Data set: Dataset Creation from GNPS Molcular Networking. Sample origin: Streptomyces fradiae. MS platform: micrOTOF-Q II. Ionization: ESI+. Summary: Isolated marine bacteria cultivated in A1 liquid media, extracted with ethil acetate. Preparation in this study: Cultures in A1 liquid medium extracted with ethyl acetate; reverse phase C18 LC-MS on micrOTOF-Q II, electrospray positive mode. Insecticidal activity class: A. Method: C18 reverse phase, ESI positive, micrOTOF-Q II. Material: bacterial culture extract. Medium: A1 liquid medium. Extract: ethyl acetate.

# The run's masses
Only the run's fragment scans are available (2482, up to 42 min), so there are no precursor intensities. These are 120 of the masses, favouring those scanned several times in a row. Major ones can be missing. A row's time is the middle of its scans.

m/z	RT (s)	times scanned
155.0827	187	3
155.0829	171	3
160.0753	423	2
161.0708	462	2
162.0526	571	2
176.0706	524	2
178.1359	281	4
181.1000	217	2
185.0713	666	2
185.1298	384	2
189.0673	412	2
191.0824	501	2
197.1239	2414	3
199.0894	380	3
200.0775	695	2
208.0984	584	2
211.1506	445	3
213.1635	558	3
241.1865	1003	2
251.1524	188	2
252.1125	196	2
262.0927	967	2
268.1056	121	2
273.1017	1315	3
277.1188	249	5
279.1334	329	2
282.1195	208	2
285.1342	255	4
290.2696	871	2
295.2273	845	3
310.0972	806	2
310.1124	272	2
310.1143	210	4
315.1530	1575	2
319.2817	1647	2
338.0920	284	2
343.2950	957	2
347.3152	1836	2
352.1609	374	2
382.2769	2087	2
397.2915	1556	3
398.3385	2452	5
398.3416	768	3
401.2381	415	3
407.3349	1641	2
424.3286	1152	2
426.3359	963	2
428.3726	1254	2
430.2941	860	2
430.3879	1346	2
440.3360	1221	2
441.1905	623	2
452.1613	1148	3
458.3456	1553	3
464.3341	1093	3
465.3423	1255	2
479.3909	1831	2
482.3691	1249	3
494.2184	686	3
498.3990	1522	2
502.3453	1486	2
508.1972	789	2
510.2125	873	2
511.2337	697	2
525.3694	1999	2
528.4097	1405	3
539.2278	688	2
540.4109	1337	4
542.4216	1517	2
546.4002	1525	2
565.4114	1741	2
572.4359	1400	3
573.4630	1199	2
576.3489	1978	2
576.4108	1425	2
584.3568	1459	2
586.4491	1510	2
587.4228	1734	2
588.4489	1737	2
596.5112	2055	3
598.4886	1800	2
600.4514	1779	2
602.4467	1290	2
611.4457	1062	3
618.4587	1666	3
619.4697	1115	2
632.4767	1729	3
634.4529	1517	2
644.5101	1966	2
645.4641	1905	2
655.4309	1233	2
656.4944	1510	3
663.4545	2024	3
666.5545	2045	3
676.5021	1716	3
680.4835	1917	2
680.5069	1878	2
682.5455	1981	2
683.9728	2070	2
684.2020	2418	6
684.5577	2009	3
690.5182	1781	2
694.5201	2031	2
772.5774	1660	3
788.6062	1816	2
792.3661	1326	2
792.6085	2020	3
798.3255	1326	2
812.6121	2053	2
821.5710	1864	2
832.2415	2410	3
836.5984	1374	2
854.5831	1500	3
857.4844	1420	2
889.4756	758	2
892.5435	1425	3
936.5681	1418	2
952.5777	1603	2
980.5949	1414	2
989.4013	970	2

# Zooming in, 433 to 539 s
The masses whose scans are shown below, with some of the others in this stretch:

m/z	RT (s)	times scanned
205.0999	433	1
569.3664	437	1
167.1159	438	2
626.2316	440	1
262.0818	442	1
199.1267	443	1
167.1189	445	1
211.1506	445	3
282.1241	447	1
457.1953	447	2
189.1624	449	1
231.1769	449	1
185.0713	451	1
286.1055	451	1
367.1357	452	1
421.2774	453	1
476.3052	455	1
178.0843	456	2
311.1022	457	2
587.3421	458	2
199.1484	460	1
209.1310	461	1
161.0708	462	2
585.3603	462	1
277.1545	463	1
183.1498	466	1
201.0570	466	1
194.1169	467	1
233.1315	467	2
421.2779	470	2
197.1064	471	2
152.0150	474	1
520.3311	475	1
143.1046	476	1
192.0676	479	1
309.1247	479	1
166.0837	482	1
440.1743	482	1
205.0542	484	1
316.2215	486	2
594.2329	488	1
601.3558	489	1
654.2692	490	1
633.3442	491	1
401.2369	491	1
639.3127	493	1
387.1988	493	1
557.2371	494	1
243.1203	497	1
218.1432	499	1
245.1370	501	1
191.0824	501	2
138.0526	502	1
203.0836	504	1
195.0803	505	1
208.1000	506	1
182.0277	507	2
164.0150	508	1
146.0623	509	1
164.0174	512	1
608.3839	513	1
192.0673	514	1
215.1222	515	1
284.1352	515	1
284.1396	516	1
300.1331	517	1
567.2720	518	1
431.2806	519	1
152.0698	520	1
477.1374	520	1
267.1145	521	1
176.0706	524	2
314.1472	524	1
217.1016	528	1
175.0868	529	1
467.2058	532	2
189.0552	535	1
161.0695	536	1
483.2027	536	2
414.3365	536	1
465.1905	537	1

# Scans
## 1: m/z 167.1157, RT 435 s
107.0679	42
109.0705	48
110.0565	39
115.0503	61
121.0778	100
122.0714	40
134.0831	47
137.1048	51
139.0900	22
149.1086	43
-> Precursor loses CH2O to 137.1048.

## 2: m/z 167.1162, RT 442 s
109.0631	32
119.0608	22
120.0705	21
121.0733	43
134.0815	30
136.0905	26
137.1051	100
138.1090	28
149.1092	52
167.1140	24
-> Ion formula probably C9H15N2O+. This scan alone may not settle the call.

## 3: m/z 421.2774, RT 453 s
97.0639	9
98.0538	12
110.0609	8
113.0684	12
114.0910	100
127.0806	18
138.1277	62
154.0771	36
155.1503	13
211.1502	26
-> Ion formula probably C22H37N4O4+.
Annotated peaks: 138.1277 C9H16N+; 114.0910 C6H12NO+; 110.0609 C6H8NO+; 97.0639 C6H9O+

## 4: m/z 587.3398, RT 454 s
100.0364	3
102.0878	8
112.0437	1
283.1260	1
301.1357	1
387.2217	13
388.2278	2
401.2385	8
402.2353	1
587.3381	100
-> [M+H]+ of C26H46N6O9; best candidate, uncertain: desmethylenylnocardamine, O=C1CCC(=O)N(O)CCCCCNC(=O)CCC(=O)N(O)CCCCNC(=O)CCC(=O)N(O)CCCCCN1. Likely class: Macrolactams.
Possible structures (probability): desmethylenylnocardamine, O=C1CCC(=O)N(O)CCCCCNC(=O)CCC(=O)N(O)CCCCNC(=O)CCC(=O)N(O)CCCCCN1 as [M+H]+ 0.60; NCCCCN(O)C(=O)CCC(=O)NCCCCCN(O)C(=O)CCC(=O)NCCCCCN(O)C(=O)CCC(=O)O as [M+H-H2O]+ 0.04; none of these 0.36
Annotated peaks: 587.3381 C26H47N6O9+ precursor; 402.2353 C17H32N5O6+

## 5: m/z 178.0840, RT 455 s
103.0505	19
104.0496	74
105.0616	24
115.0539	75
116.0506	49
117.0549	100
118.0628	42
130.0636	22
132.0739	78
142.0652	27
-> C10H12NO2+; most likely C10H11NO2 as [M+H]+. No structure assigned.
Annotated peaks: 142.0652 C10H8N+; 130.0636 C9H8N+; 118.0628 C8H8N+; 116.0506 C8H6N+; 115.0539 C9H7+; 104.0496 C7H6N+

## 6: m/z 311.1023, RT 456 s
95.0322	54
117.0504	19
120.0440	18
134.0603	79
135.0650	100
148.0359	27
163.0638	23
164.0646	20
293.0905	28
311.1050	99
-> Precursor loses H2O to 293.0905.

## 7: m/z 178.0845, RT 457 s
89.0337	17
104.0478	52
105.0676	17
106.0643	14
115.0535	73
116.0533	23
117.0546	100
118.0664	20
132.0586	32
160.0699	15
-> C10H12NO2+; most likely C10H11NO2 as [M+H]+. No structure assigned. Some main peaks are unassigned, so the spectrum may be mixed.

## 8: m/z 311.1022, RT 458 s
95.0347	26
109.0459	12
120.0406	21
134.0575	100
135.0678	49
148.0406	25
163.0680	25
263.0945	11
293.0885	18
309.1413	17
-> Precursor loses H2O to 293.0885, C6H8O6 to 135.0678.

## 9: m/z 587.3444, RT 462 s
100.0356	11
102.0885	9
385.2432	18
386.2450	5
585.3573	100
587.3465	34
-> Composition C26H47N6O9+; not identified further. This scan alone may not settle the call.

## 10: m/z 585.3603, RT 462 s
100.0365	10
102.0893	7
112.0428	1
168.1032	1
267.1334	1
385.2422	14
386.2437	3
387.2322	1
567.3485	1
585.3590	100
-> [M+H]+ of C27H48N6O8; best candidate, uncertain: dehydroxynocardamine, O=C1CCC(O)=NCCCCCN=C(O)CCC(O)=NCCCCCN(O)C(=O)CCC(O)=NCCCCCN1O.
Possible structures for C27H48N6O8 [M+H]+ (probability): dehydroxynocardamine, O=C1CCC(O)=NCCCCCN=C(O)CCC(O)=NCCCCCN(O)C(=O)CCC(O)=NCCCCCN1O 0.60; none of these 0.40
Annotated peaks: 585.3590 C27H49N6O8+ precursor; 567.3485 C27H47N6O7+

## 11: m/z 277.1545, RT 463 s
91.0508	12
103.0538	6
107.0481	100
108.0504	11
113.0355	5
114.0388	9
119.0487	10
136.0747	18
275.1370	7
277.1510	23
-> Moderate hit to Cyclo(Tyr-Leu), CC(C)CC1NC(=O)C(Cc2ccc(O)cc2)NC1=O; C15H20N2O3 as [M+H]+. The formula is firmer than the structure. Compound class: Carboxylic acids and derivatives.
Annotated peaks: 277.1510 C15H21N2O3+ precursor; 136.0747 C8H10NO+; 119.0487 C8H7O+; 113.0355 C4H5N2O2+; 107.0481 C7H7O+; 103.0538 C8H7+; 91.0508 C2H7N2O2+

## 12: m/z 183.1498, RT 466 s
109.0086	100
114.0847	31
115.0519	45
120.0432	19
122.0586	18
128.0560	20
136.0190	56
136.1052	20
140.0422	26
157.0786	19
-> No confident match or formula.

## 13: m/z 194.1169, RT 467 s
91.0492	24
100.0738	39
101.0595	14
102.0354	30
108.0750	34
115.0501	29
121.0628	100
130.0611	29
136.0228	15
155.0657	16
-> C11H16NO2+; most likely C11H15NO2 as [M+H]+. No structure assigned. Some main peaks are unassigned, so the spectrum may be mixed.

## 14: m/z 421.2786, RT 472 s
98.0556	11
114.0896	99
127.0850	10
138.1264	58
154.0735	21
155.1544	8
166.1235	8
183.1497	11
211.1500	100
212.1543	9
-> Ion formula probably C22H37N4O4+.
Annotated peaks: 183.1497 C10H19N2O+; 166.1235 C10H16NO+; 155.1544 C9H19N2+; 138.1264 C9H16N+; 127.0850 C6H11N2O+

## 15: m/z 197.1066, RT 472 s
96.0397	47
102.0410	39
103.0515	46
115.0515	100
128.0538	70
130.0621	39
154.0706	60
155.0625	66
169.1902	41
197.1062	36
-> Ion formula probably C13H13N2+. This scan alone may not settle the call. Some main peaks are unassigned, so the spectrum may be mixed.

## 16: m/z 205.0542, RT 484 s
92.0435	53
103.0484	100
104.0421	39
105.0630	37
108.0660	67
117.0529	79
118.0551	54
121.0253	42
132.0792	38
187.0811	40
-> By mass alone: 103.0484 C3H7N2O2+.

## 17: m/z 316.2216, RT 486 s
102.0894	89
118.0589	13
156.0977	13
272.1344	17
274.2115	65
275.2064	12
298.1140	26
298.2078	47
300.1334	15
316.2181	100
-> Precursor loses H2O to 298.2078, C2H2O to 274.2115. Formula candidates: C15H30N3O4+, score 0.73. Top candidate: [M+H]+ of C15H29N3O4. Assuming C15H30N3O4+: assigned ions: 298.2078 C15H28N3O3+, 274.2115 C13H28N3O3+, 118.0589 C3H8N3O2+, 102.0894 C5H12NO+.

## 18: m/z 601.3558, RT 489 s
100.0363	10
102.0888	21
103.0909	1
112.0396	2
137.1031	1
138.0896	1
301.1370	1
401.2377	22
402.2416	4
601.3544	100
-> [M+H]+ of C27H48N6O9; best candidate, uncertain: deferrioxamine E, O=C1CCC(O)=NCCCCCN(O)C(=O)CCC(O)=NCCCCCN(O)C(=O)CCC(O)=NCCCCCN1O. Likely class: Macrolactams.
Possible structures for C27H48N6O9 [M+H]+ (probability): deferrioxamine E, O=C1CCC(O)=NCCCCCN(O)C(=O)CCC(O)=NCCCCCN(O)C(=O)CCC(O)=NCCCCCN1O 0.70; none of these 0.30
Annotated peaks: 601.3544 C27H49N6O9+ precursor; 138.0896 C8H12NO+; 112.0396 C5H6NO2+

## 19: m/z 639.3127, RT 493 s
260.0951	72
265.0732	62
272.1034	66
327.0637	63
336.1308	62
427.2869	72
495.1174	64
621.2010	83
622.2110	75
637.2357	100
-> Elutes with scan 18, and the two masses fit one molecule, C27H48N6O9, as [M+H]+ there and [M+K]+ here. So this ion is probably C27H48KN6O9+.

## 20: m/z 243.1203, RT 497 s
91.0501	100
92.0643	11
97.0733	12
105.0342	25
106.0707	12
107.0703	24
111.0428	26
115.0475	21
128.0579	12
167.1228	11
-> Unknown.

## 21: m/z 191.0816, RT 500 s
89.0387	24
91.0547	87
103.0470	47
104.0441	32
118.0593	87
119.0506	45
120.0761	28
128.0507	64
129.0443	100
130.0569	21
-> C10H11N2O2+; most likely C10H10N2O2 as [M+H]+. No structure assigned.

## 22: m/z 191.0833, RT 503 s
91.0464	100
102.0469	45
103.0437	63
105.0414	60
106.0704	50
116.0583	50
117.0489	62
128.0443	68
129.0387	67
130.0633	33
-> Ion formula probably C10H11N2O2+. This scan alone may not settle the call. Some main peaks are unassigned, so the spectrum may be mixed.

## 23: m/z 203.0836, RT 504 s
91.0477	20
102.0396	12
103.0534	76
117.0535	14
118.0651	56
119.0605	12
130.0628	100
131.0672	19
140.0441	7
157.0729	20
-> C11H11N2O2+; most likely C11H10N2O2 as [M+H]+. No structure assigned.
Possible structures for C11H10N2O2 [M+H]+ (probability): Vasicinone, O=c1c2ccccc2nc2n1CCC2O 0.07; 3-methyl-4-(phenyliminomethyl)-2H-1,2-oxazol-5-one, Cc1[nH]oc(=O)c1C=Nc1ccccc1 0.04; Imino-tryptophan, N=C(Cc1c[nH]c2ccccc12)C(=O)O 0.04; none of these 0.85
Annotated peaks: 130.0628 C9H8N+; 119.0605 C7H7N2+; 118.0651 C8H8N+; 103.0534 C8H7+

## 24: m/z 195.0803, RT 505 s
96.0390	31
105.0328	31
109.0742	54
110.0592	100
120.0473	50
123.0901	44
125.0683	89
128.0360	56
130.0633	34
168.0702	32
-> Precursor loses C2H5NO2 to 120.0473.

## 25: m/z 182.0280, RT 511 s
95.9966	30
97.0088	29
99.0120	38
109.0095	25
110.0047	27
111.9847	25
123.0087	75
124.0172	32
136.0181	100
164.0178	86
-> Precursor loses H2O to 164.0178.

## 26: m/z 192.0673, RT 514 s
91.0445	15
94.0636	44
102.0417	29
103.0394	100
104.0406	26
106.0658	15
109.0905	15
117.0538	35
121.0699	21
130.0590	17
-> Precursor loses C3H2O3 to 106.0658. By mass alone: 117.0538 C5H9O3+. Formula candidates: C10H10NO3+, score 0.33.

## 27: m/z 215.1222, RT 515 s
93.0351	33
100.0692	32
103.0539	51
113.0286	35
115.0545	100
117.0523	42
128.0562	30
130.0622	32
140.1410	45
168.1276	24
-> Unassigned.

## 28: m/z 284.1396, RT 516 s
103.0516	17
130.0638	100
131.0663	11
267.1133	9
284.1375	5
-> Tentatively cyclo(L-Trp-L-Pro), O=C1NC(Cc2c[nH]c3ccccc23)C(=O)N2CCCC12 or a related isomer (C16H17N3O2, [M+H]+).
Possible structures for C16H17N3O2 [M+H]+ (probability): cyclo(L-Trp-L-Pro), O=C1NC(Cc2c[nH]c3ccccc23)C(=O)N2CCCC12 0.44; none of these 0.56
Annotated peaks: 284.1375 C16H18N3O2+ precursor; 267.1133 C16H15N2O2+; 130.0638 C9H8N+; 103.0516 C3H7N2O2+

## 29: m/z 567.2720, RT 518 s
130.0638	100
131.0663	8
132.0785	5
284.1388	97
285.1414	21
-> Elutes with scan 28, and the two masses fit one molecule, C16H17N3O2, as [M+H]+ there and [2M+H]+ here. That would make the ion C32H35N6O4+.
Annotated peaks: 132.0785 C9H10N+; 130.0638 C9H8N+

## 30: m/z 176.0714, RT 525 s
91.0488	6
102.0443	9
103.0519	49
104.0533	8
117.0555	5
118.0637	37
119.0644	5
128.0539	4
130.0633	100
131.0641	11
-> [M+H]+ of C10H9NO2; best candidate, uncertain: Indole-3-acetic acid, O=C(O)Cc1c[nH]c2ccccc12. This scan alone may not settle the call.
Possible structures for C10H9NO2 [M+H]+ (probability): Indole-3-acetic acid, O=C(O)Cc1c[nH]c2ccccc12 0.54; none of these 0.46
Annotated peaks: 130.0633 C9H8N+; 118.0637 C8H8N+; 103.0519 C8H7+

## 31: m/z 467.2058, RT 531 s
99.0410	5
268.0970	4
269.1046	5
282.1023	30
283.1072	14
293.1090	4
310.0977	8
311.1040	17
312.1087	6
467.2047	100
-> Formula candidates: C23H32KN4O4+, score 0.62. Top candidate: [M+K]+ of C23H32N4O4. Assuming C23H32KN4O4+: fragment formulas: 310.0977 C20H17KN+, 282.1023 C14H17KN3O+, 268.0970 C16H14NO3+.

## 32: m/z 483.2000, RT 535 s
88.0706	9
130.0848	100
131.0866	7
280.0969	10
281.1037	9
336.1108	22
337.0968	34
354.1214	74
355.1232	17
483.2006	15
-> Tentatively 7-Hydroxystaurosporine, CNC1CC2OC(C)(C1OC)n1c3ccccc3c3c4c(c5c6ccccc6n2c5c31)C(=O)NC4O or a related isomer (C28H26N4O4, [M+H]+). Likely class: Indoles and derivatives.
Possible structures for C28H26N4O4 [M+H]+ (probability): 7-Hydroxystaurosporine, CNC1CC2OC(C)(C1OC)n1c3ccccc3c3c4c(c5c6ccccc6n2c5c31)C(=O)NC4O 0.18; 5'-Hydroxy-staurosporine, CNC1C(O)C2OC(C)(C1OC)n1c3ccccc3c3c4c(c5c6ccccc6n2c5c31)C(=O)NC4 0.08; CNC1CC2OC(C)(C1CO)n1c3ccccc3c3c4c(c5c6ccccc6n2c5c31)C(=O)NC4O 0.03; CNC1CC2OC(C)(C1OC)n1c3ccc(O)cc3c3c4c(c5c6ccccc6n2c5c31)C(=O)NC4 0.03; none of these 0.68
Annotated peaks: 483.2006 C28H27N4O4+ precursor; 354.1214 C22H16N3O2+; 336.1108 C22H14N3O+; 280.0969 C17H14NO3+; 130.0848 C6H12NO2+

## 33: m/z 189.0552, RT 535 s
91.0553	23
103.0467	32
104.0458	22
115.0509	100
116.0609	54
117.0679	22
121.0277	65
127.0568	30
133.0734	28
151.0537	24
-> C11H9O3+; most likely C11H8O3 as [M+H]+. No structure assigned. Some main peaks are unassigned, so the spectrum may be mixed.

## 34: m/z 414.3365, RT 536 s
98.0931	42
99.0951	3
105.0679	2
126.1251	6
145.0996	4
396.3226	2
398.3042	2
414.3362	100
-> Composition C27H44NO2+; not identified further.

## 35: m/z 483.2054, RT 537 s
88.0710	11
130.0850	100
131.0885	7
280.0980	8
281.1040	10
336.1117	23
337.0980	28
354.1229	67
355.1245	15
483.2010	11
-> Tentatively 7-Hydroxystaurosporine, CNC1CC2OC(C)(C1OC)n1c3ccccc3c3c4c(c5c6ccccc6n2c5c31)C(=O)NC4O or a related isomer (C28H26N4O4, [M+H]+). Likely class: Indoles and derivatives.
Possible structures for C28H26N4O4 [M+H]+ (probability): 7-Hydroxystaurosporine, CNC1CC2OC(C)(C1OC)n1c3ccccc3c3c4c(c5c6ccccc6n2c5c31)C(=O)NC4O 0.19; 5'-Hydroxy-staurosporine, CNC1C(O)C2OC(C)(C1OC)n1c3ccccc3c3c4c(c5c6ccccc6n2c5c31)C(=O)NC4 0.08; CNC1CC2OC(C)(C1CO)n1c3ccccc3c3c4c(c5c6ccccc6n2c5c31)C(=O)NC4O 0.03; CNC1CC2OC(C)(C1OC)n1c3ccc(O)cc3c3c4c(c5c6ccccc6n2c5c31)C(=O)NC4 0.03; none of these 0.67
Annotated peaks: 483.2010 C28H27N4O4+ precursor; 336.1117 C22H14N3O+; 130.0850 C6H12NO2+

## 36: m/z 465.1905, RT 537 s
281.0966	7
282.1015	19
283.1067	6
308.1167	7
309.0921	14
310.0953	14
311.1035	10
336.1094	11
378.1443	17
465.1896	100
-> Ion formula probably C28H25N4O3+. Another ion of the same compound would help confirm this.
Annotated peaks: 465.1896 C28H25N4O3+ precursor; 378.1443 C26H20NO2+; 336.1094 C22H14N3O+; 311.1035 C22H15O2+; 310.0953 C20H12N3O+; 309.0921 C22H13O2+; 308.1167 C21H14N3+; 282.1015 C19H12N3+; 281.0966 C21H13O+

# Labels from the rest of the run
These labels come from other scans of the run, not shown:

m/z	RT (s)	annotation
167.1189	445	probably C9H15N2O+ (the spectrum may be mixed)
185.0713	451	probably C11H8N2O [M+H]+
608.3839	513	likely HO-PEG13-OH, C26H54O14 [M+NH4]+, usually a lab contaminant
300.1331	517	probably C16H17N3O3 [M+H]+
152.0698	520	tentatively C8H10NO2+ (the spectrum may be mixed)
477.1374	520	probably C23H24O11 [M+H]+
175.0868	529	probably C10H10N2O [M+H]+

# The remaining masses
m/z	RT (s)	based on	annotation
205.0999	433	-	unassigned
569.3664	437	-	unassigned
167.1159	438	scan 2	tentatively C9H15N2O+
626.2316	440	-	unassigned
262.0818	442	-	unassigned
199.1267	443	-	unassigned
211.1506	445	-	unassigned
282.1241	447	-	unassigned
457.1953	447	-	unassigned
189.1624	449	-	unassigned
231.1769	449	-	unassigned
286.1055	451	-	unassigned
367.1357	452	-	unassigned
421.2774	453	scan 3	tentatively C22H37N4O4+
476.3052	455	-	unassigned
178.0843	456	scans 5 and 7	probably C10H11NO2 [M+H]+
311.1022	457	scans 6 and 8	unassigned
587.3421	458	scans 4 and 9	tentatively desmethylenylnocardamine, C26H46N6O9 [M+H]+
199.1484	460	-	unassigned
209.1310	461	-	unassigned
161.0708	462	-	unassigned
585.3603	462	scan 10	tentatively dehydroxynocardamine, C27H48N6O8 [M+H]+
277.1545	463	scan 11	tentatively Cyclo(Tyr-Leu) or an isomer, C15H20N2O3 [M+H]+
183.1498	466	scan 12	unassigned
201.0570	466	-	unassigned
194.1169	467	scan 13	probably C11H15NO2 [M+H]+ (the spectrum may be mixed)
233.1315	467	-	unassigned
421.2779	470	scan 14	tentatively C22H37N4O4+
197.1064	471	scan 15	tentatively C13H13N2+ (the spectrum may be mixed)
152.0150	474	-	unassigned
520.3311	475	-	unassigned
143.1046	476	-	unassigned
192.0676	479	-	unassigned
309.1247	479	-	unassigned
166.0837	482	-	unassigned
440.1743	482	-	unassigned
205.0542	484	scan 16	unassigned
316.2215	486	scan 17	unassigned
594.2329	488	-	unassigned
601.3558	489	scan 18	tentatively deferrioxamine E, C27H48N6O9 [M+H]+
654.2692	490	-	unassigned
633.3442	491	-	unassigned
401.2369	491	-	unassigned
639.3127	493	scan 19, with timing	probably [M+K]+ of the molecule that gives 601.3558 (tentatively deferrioxamine E)
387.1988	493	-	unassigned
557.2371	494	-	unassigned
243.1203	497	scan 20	unassigned
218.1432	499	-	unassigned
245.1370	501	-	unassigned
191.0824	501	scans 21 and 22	probably C10H10N2O2 [M+H]+
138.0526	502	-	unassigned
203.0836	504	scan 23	probably C11H10N2O2 [M+H]+
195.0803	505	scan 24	unassigned
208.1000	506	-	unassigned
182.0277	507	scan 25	unassigned
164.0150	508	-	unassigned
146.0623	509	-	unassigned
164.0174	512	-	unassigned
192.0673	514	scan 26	unassigned
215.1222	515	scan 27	unassigned
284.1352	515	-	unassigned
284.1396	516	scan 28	tentatively cyclo(L-Trp-L-Pro) or an isomer, C16H17N3O2 [M+H]+
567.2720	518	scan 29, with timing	probably [2M+H]+ of the molecule that gives 284.1396 (tentatively cyclo(L-Trp-L-Pro) or an isomer)
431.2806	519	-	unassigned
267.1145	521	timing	probably [M+H-NH3]+ of the molecule that gives 284.1396 (tentatively cyclo(L-Trp-L-Pro) or an isomer)
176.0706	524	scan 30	tentatively Indole-3-acetic acid, C10H9NO2 [M+H]+
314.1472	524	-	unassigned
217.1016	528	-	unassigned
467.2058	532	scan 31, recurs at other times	unassigned (perhaps background, or a peak's tail)
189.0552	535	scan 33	probably C11H8O3 [M+H]+ (the spectrum may be mixed)
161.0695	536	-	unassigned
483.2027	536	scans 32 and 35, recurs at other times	tentatively 7-Hydroxystaurosporine or an isomer, C28H26N4O4 [M+H]+ (perhaps background, or a peak's tail)
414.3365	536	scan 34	probably C27H44NO2+
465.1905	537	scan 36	tentatively C28H25N4O3+

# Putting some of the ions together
- At 489 s, 2 masses probably come from one molecule, tentatively deferrioxamine E (C27H48N6O9): 601.3558 [M+H]+ and 639.3127 [M+K]+.
- At 516 s, 3 masses probably come from one molecule, tentatively cyclo(L-Trp-L-Pro) or an isomer (C16H17N3O2): 284.1396 [M+H]+, 567.2720 [2M+H]+ and 267.1145 [M+H-NH3]+.